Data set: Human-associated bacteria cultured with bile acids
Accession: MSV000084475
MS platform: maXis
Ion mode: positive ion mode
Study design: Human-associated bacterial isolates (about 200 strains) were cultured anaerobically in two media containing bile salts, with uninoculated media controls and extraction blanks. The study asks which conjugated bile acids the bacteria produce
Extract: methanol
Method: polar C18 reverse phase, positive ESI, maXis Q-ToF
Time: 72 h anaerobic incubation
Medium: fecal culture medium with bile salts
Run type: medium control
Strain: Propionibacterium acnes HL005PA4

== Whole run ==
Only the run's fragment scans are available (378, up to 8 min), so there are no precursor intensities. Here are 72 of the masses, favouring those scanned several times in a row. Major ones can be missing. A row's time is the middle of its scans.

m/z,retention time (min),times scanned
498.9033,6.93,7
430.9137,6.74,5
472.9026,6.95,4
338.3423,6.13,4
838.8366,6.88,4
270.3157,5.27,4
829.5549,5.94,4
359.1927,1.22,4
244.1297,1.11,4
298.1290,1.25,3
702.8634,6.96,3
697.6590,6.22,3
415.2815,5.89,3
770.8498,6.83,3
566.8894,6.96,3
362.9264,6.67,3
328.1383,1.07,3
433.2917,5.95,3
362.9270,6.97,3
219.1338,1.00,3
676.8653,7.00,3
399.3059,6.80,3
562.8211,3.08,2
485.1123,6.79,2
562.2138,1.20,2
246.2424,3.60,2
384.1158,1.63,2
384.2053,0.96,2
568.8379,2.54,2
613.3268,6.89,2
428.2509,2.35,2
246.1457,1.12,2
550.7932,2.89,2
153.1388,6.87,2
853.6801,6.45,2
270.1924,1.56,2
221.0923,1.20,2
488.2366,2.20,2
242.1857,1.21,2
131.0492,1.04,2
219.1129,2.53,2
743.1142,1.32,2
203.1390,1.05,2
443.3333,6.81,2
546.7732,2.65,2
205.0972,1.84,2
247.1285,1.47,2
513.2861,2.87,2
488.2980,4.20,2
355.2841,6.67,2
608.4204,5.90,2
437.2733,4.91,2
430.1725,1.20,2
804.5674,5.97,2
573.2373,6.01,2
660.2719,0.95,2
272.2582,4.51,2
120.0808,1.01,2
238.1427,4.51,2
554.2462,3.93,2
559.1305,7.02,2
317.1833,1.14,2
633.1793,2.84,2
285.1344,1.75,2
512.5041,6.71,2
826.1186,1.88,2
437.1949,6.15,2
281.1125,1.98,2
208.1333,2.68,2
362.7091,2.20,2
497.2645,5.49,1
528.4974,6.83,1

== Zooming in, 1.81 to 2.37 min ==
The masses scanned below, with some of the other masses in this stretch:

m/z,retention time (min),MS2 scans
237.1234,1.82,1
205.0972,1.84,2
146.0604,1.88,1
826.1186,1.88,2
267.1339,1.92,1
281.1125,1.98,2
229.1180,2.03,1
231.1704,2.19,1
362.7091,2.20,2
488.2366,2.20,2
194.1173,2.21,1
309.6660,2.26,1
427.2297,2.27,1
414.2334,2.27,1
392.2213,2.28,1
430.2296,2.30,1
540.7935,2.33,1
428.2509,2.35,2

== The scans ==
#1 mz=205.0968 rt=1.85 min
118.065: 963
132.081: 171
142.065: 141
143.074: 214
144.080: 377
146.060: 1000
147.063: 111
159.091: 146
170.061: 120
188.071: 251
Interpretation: Tryptophan, C11H12N2O2, [M+H]+, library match (level 2). SMILES NC(Cc1c[nH]c2ccccc12)C(=O)O. Belongs to Indoles and derivatives.
Annotated peaks:
188.071 C11H10NO2+ (loss of NH3)
159.091 C10H11N2+ tryptophan immonium
146.060 C9H8NO+ (loss of C2H5NO)
144.080 C10H10N+ (loss of CH3NO2)
143.074 C10H9N+•
142.065 C10H8N+ (loss of CH5NO2)
132.081 C9H10N+ (*Cc1c[nH]c2ccccc12)
118.065 C8H8N+ (*c1c[nH]c2ccccc12)

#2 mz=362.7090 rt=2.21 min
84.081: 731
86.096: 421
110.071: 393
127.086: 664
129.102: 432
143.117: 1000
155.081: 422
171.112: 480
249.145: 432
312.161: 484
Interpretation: Low-mass fragments fit 110.071 C5H8N3+, 86.096 C5H12N+, 84.081 C5H10N+.

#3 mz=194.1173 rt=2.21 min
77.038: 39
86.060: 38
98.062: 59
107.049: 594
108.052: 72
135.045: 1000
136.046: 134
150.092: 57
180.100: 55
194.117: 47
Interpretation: The ion is C11H16NO2+. This scan alone may not settle the call. Confidence 0.97.
Annotated peaks:
194.117 precursor
150.092 C9H12NO+ (loss of C2H4O)
135.045 C8H7O2+ (loss of C3H9N)
107.049 C7H7O+ (loss of C4H9NO)

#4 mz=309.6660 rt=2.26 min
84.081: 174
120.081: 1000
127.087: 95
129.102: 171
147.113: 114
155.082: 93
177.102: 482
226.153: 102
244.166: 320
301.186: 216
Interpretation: Low-mass fragments fit 84.081 C5H10N+.

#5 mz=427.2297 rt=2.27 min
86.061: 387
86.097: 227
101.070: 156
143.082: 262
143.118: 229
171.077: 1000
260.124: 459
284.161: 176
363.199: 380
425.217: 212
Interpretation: Low-mass fragments fit 143.118 C7H15N2O+, 101.070 C4H9N2O+, 86.097 C5H12N+.

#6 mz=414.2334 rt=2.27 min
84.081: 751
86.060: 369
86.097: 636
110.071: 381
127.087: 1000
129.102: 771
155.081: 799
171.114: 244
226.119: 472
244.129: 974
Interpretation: C18H32N5O6+; most likely C18H31N5O6 as [M+H]+. No structure assigned. Confidence 0.86. Likely class: Polypeptides. This scan alone may not settle the call.
Annotated peaks:
244.129 C10H18N3O4+ (loss of C8H14N2O2)
226.119 C10H16N3O3+ (loss of C8H16N2O3)
171.114 C8H15N2O2+
155.081 C7H11N2O2+
129.102 C6H13N2O+
127.087 C6H11N2O+
110.071 C5H8N3+
86.097 C5H12N+
86.060 C4H8NO+
84.081 C5H10N+

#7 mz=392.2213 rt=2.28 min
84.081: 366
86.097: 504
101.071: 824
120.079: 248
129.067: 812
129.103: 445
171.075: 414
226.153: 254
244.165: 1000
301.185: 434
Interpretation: Low-mass fragments fit 129.103 C6H13N2O+, 101.071 C4H9N2O+, 86.097 C5H12N+, 84.081 C5H10N+.

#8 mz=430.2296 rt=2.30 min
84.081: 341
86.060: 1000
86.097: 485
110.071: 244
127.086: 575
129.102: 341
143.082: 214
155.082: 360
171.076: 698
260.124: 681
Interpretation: Best ion formula, uncertain: C18H32N5O7+. Confidence 0.58.
Annotated peaks:
260.124 C10H18N3O5+ (loss of C8H14N2O2)
171.076 C7H11N2O3+
155.082 C7H11N2O2+
143.082 C6H11N2O2+
129.102 C6H13N2O+
127.086 C6H11N2O+
110.071 C5H8N3+
86.097 C5H12N+
86.060 C4H8NO+
84.081 C5H10N+

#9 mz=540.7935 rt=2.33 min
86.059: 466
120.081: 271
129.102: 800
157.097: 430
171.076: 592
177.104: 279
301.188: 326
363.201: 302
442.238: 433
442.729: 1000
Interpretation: Low-mass fragments fit 171.076 C7H11N2O3+, 129.102 C6H13N2O+, 120.081 C8H10N+, 86.059 C4H8NO+.

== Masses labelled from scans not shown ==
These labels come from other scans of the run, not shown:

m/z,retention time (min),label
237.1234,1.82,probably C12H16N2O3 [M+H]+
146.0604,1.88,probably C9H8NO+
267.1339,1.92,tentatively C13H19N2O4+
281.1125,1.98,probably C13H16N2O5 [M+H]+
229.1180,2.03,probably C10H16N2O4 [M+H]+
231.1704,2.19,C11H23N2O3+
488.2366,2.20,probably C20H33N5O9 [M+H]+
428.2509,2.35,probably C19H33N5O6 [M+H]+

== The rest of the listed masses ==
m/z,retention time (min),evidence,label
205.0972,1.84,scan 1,"putatively Tryptophan, C11H12N2O2 [M+H]+"
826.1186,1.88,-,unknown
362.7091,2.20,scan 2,unknown
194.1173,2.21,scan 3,probably C11H16NO2+
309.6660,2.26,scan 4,unknown
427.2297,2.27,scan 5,unknown
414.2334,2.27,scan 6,probably C18H31N5O6 [M+H]+
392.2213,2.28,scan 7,unknown
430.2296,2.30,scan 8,tentatively C18H32N5O7+
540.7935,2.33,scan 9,unknown